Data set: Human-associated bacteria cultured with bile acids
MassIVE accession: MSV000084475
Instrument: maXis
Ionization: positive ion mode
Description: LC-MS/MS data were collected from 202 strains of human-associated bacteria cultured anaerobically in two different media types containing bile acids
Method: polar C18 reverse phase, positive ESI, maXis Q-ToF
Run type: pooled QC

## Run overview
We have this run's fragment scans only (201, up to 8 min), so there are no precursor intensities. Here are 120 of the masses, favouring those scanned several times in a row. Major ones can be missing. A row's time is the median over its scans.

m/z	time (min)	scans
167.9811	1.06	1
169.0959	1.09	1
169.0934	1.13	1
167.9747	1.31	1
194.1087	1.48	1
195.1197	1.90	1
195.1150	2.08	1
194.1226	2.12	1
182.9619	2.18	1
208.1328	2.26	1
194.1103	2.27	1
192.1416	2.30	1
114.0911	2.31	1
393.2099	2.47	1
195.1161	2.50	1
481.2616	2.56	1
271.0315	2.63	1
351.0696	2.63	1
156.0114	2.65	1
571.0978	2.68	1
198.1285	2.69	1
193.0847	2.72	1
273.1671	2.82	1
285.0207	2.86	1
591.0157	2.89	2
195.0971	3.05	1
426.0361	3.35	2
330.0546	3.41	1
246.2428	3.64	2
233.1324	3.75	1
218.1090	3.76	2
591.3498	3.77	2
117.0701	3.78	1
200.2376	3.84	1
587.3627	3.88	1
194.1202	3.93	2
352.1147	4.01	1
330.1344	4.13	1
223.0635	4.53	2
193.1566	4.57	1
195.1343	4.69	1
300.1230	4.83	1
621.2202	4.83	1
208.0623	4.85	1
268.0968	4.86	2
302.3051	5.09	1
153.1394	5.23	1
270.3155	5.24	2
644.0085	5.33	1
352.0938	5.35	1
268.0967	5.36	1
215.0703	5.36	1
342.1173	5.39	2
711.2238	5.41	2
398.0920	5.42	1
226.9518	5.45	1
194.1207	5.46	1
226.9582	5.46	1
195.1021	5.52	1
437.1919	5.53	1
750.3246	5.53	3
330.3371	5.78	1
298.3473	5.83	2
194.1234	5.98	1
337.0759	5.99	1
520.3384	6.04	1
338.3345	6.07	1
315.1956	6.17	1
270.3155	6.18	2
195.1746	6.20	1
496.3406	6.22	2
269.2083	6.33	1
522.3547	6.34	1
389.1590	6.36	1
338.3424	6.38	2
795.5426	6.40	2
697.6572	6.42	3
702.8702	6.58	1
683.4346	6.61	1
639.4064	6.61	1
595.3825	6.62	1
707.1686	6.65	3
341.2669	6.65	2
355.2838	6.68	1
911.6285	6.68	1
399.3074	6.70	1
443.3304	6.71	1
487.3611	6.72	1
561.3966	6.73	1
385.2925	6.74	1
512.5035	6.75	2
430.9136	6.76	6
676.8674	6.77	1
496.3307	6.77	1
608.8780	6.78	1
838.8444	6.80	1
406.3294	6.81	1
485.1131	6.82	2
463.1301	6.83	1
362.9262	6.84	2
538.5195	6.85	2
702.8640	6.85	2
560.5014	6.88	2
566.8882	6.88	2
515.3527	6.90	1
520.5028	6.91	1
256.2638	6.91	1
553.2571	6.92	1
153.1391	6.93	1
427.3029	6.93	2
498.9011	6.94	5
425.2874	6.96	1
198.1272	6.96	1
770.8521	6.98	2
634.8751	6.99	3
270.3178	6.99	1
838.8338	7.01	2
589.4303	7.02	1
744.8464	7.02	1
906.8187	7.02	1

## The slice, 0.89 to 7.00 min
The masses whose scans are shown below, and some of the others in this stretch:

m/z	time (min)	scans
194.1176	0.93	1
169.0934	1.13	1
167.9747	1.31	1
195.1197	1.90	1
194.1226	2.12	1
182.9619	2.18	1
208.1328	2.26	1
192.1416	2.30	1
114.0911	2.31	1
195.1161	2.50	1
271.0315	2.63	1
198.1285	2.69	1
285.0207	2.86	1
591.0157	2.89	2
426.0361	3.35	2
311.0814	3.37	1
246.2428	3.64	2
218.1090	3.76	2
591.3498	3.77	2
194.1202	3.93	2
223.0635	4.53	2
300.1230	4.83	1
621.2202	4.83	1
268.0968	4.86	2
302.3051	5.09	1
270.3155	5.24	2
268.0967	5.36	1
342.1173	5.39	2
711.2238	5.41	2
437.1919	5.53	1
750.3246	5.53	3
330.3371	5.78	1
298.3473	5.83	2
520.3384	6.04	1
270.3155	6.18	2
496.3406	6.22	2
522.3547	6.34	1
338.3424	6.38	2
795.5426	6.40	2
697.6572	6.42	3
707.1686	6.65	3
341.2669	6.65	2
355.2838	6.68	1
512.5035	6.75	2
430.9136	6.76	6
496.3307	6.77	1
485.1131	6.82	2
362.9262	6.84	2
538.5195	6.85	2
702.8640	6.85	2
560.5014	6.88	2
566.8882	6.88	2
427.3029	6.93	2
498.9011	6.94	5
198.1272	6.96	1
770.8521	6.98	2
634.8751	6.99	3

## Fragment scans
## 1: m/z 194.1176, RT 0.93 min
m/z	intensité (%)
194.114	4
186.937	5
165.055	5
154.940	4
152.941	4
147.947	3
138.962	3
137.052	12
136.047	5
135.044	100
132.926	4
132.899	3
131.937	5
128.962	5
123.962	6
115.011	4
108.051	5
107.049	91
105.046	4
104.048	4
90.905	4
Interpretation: Composition C11H16NO2+; not identified further. A better scan would help confirm this. (p = 0.97).
Peak formulas, by exact mass: 135.044 = C8H7O2+; 107.049 = C7H7O+

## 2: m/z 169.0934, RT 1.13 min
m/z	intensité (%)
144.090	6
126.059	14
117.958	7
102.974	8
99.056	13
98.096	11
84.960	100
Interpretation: Low-mass fragments fit 98.096 C6H12N+.

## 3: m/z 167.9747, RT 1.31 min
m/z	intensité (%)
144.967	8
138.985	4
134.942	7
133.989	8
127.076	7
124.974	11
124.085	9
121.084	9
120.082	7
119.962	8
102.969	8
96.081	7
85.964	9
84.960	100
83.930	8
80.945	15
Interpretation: Likely inorganic or metal-containing ion. (p = 0.65)

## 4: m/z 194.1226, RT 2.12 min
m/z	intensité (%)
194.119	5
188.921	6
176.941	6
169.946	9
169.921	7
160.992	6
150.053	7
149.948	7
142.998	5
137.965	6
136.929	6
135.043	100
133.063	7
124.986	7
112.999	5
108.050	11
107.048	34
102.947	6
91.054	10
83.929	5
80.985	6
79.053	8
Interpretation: No annotation.

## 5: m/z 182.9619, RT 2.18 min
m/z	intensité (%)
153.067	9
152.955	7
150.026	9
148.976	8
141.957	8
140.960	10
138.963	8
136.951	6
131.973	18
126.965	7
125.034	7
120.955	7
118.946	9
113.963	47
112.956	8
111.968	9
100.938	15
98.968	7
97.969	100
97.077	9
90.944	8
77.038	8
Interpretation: Likely inorganic or metal-containing ion. (p = 0.65)

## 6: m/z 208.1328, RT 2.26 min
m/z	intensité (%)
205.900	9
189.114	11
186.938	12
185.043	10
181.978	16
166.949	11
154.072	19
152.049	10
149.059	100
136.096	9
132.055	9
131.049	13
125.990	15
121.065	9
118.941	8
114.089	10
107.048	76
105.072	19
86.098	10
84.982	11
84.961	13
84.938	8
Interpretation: Best ion formula, uncertain: C12H18NO2+. Some main peaks are unassigned, so the spectrum may be mixed.

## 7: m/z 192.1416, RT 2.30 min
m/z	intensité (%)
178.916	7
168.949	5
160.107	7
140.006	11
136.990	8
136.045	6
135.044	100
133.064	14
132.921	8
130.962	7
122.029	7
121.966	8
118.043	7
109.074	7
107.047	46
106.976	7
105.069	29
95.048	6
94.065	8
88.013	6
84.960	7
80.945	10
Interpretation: Unknown.

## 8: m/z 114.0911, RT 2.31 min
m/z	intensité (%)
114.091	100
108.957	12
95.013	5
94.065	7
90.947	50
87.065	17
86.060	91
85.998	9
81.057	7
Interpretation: Composition C6H12NO+; not identified further. (p = 0.99).
Peak formulas, by exact mass: 114.091 = C6H12NO+ precursor; 86.060 = C4H8NO+

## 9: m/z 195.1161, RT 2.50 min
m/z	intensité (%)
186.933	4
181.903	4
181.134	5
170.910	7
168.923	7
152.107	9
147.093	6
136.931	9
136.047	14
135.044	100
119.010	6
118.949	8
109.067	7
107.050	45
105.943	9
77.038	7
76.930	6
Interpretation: Low-mass fragments fit 77.038 C6H5+.

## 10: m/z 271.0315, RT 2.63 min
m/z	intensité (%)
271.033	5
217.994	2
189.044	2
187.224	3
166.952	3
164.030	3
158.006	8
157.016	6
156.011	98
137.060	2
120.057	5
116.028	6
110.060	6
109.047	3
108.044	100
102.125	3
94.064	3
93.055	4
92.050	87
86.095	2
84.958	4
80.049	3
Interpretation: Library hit: sulfamethizole; C9H10N4O2S2; [M+H]+; Cc1nnc(NS(=O)(=O)c2ccc(N)cc2)s1.
Peak formulas, by exact mass: 271.033 = C9H11N4O2S2+ precursor; 156.011 = C6H6NO2S+ from *S(=O)(=O)c1ccc(N)cc1; 116.028 = C3H6N3S+; 110.060 = C6H8NO+; 108.044 = C6H6NO+; 92.050 = C6H6N+ from *c1ccc(N)cc1; 80.049 = C5H6N+

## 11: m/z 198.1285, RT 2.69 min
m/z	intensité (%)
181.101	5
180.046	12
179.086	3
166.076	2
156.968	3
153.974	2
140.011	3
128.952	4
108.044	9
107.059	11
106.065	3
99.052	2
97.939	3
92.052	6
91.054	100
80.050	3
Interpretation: Composition C14H16N+; not identified further. (p = 0.98).
Peak formulas, by exact mass: 181.101 = C14H13+; 91.054 = C7H7+

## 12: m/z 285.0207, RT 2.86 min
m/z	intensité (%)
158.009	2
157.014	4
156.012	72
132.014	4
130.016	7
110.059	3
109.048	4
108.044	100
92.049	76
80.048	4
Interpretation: C10H9ClN4O2S, seen as [M+H]+. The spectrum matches Sulfachloropyridazine, c1cc(Cl)nnc1NS(=O)(=O)c1ccc(N)cc1 (MSI level 2).
Peak formulas, by exact mass: 156.012 = C6H6NO2S+ from *S(=O)(=O)c1ccc(N)cc1; 130.016 = C4H5ClN3+ from *Nc1ccc(Cl)nn1; 108.044 = C6H6NO+; 92.049 = C6H6N+ from *c1ccc(N)cc1; 80.048 = C5H6N+

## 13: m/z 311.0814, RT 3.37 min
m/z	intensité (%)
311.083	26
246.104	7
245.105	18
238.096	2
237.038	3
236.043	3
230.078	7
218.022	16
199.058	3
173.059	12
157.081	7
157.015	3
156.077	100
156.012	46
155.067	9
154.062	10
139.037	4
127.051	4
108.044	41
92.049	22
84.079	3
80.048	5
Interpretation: Level 2: Sulfadimethoxine | C12H14N4O4S | [M+H]+ | COc1cc(NS(=O)(=O)c2ccc(N)cc2)nc(OC)n1 The isomer Sulfadoxine (COc1ncnc(NS(=O)(=O)c2ccc(N)cc2)c1OC) fits about as well.
Peak formulas, by exact mass: 311.083 = C12H15N4O4S+ precursor; 245.105 = C12H13N4O2+; 218.022 = C6H8N3O4S+; 156.077 = C6H10N3O2+; 156.012 = C6H6NO2S+; 154.062 = C8H10O3+•; 127.051 = C5H7N2O2+; 108.044 = C6H6NO+; 92.049 = C6H6N+

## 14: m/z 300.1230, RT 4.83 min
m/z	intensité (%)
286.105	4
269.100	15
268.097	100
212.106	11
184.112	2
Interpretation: C17H18NO4+; most likely C17H17NO4 as [M+H]+. No structure assigned. (p = 1.00). Class: Coumarins and derivatives.
Candidates for C17H17NO4 [M+H]+, with the chance of each: COC(=O)c1cc2cc3c4c(c2oc1=O)CCCN4CCC3 (in silico) (20%); something else (80%)
Peak formulas, by exact mass: 268.097 = C16H14NO3+; 212.106 = C14H14NO+

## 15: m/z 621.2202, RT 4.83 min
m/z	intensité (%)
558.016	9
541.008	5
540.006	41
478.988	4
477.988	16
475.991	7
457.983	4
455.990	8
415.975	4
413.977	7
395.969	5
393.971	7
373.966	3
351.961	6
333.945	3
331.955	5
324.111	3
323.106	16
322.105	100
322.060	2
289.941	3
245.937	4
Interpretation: Comes out with scan 14, and the two masses fit one molecule, C17H17NO4, as [M+H]+ there and [2M+Na]+ here. That would make the ion C34H34N2NaO8+.
Peak formulas, by exact mass: 322.105 = C17H17NNaO4+

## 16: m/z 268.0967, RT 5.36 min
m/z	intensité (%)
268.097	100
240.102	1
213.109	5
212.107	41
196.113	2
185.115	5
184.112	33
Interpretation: Composition C16H14NO3+; not identified further. (p = 0.99). Class: Coumarins and derivatives.
Peak formulas, by exact mass: 268.097 = C16H14NO3+ precursor; 212.107 = C14H14NO+; 196.113 = C14H14N+; 184.112 = C13H14N+

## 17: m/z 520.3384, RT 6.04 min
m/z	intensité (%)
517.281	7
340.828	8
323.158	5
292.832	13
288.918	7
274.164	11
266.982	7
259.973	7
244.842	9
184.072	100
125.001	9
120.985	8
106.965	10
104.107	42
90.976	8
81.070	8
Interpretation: Fragments are those of a lysophosphatidylcholine. Mass fits LPC 18:2, C26H50NO7P, as [M+H]+.
Peak formulas, by exact mass: 104.107 = C5H14NO+; 81.070 = C6H9+

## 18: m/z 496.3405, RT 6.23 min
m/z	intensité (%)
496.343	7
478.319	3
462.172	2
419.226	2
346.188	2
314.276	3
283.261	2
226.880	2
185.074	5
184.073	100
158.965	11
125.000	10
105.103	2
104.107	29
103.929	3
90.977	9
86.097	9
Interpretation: LPC 16:0, C24H50NO7P, [M+H]+; lysophosphatidylcholine by its class-specific fragments. Branching and the place of the chain on the backbone are not determined.
Peak formulas, by exact mass: 496.343 = C24H51NO7P+ precursor; 184.073 = C5H15NO4P+; 125.000 = C2H6O4P+; 104.107 = C5H14NO+; 86.097 = C5H12N+

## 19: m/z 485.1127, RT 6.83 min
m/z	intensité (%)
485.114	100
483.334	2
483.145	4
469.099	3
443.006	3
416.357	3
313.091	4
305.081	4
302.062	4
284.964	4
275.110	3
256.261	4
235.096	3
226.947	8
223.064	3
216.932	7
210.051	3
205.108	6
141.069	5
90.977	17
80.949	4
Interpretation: Composition C23H21F3N2NaO3S+; not identified further. Another ion of the same compound would help confirm this. (p = 0.95).
Peak formulas, by exact mass: 485.114 = C23H21F3N2NaO3S+ precursor; 223.064 = C12H9FN2Na+

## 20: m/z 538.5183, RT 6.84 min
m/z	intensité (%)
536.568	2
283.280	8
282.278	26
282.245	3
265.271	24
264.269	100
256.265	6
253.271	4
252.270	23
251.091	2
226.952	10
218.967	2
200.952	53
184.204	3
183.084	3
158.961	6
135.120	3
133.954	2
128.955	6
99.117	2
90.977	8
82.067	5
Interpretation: The fragments point to ceramide: Cer 18:1;O2/16:0, C34H67NO3, [M+H]+. Double-bond positions are not determined.
Peak formulas, by exact mass: 282.278 = C18H36NO+; 264.269 = C18H34N+; 256.265 = C16H34NO+; 252.270 = C17H34N+

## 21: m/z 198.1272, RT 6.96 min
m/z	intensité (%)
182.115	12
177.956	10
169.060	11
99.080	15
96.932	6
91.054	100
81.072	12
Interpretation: Composition C14H16N+; not identified further. (p = 0.98).
Peak formulas, by exact mass: 91.054 = C7H7+

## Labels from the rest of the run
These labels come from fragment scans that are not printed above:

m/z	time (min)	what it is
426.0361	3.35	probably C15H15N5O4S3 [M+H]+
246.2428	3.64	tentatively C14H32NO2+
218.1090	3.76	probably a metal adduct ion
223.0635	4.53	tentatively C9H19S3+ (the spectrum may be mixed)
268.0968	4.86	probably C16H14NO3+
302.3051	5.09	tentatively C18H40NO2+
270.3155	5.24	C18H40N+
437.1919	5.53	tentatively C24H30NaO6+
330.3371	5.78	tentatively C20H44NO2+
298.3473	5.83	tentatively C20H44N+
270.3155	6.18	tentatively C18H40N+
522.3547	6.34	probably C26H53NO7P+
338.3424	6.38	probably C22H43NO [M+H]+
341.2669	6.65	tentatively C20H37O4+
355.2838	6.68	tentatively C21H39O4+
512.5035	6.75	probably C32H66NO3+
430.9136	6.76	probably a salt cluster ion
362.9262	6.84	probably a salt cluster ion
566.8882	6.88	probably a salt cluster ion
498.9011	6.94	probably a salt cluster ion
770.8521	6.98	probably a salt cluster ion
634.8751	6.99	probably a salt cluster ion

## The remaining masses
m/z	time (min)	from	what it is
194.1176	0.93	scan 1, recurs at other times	probably C11H16NO2+ (perhaps background, or a peak's tail)
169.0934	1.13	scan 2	unknown
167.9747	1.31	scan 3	probably an inorganic or metal-containing ion
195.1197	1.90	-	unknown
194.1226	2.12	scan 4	unknown
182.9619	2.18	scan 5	probably an inorganic or metal-containing ion
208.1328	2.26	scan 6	tentatively C12H18NO2+ (the spectrum may be mixed)
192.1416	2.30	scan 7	unknown
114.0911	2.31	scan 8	C6H12NO+
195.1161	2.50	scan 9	unknown
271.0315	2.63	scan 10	putatively sulfamethizole, C9H10N4O2S2 [M+H]+, often an added standard
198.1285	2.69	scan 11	C14H16N+
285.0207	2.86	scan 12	putatively Sulfachloropyridazine, C10H9ClN4O2S [M+H]+, often an added standard
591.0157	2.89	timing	probably [2M+Na]+ of the molecule that gives 285.0207 (putatively Sulfachloropyridazine), often an added standard
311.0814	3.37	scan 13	putatively Sulfadimethoxine or an isomer, C12H14N4O4S [M+H]+, often an added standard
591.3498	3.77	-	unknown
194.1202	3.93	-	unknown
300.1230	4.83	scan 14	probably C17H17NO4 [M+H]+
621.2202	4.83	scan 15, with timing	probably [2M+Na]+ of the molecule that gives 300.1230 (C17H17NO4)
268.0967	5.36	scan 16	C16H14NO3+
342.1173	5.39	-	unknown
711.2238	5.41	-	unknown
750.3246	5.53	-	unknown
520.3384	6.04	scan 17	LPC 18:2, C26H50NO7P [M+H]+
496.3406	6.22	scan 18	LPC 16:0, C24H50NO7P [M+H]+
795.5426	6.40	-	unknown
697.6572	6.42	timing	probably [2M+Na]+ of the molecule that gives 338.3424 (C22H43NO)
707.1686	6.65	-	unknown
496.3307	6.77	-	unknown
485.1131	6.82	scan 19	probably C23H21F3N2NaO3S+
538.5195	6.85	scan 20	Cer 18:1;O2/16:0, C34H67NO3 [M+H]+
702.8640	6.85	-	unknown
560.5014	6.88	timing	probably [M+Na]+ of the molecule that gives 538.5195 (Cer 18:1;O2/16:0)
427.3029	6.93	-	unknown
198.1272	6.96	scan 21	C14H16N+

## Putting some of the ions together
- At 2.86 min, 2 masses probably come from one molecule, putatively Sulfachloropyridazine (C10H9ClN4O2S), often an added standard: 285.0207 [M+H]+ and 591.0157 [2M+Na]+.
- At 4.83 min, 2 masses probably come from one molecule, C17H17NO4: 300.1230 [M+H]+ and 621.2202 [2M+Na]+.
- At 6.38 min, 2 masses probably come from one molecule, C22H43NO: 338.3424 [M+H]+ and 697.6572 [2M+Na]+.
- At 6.85 min, 2 masses probably come from one molecule, Cer 18:1;O2/16:0 (C34H67NO3): 538.5195 [M+H]+ and 560.5014 [M+Na]+.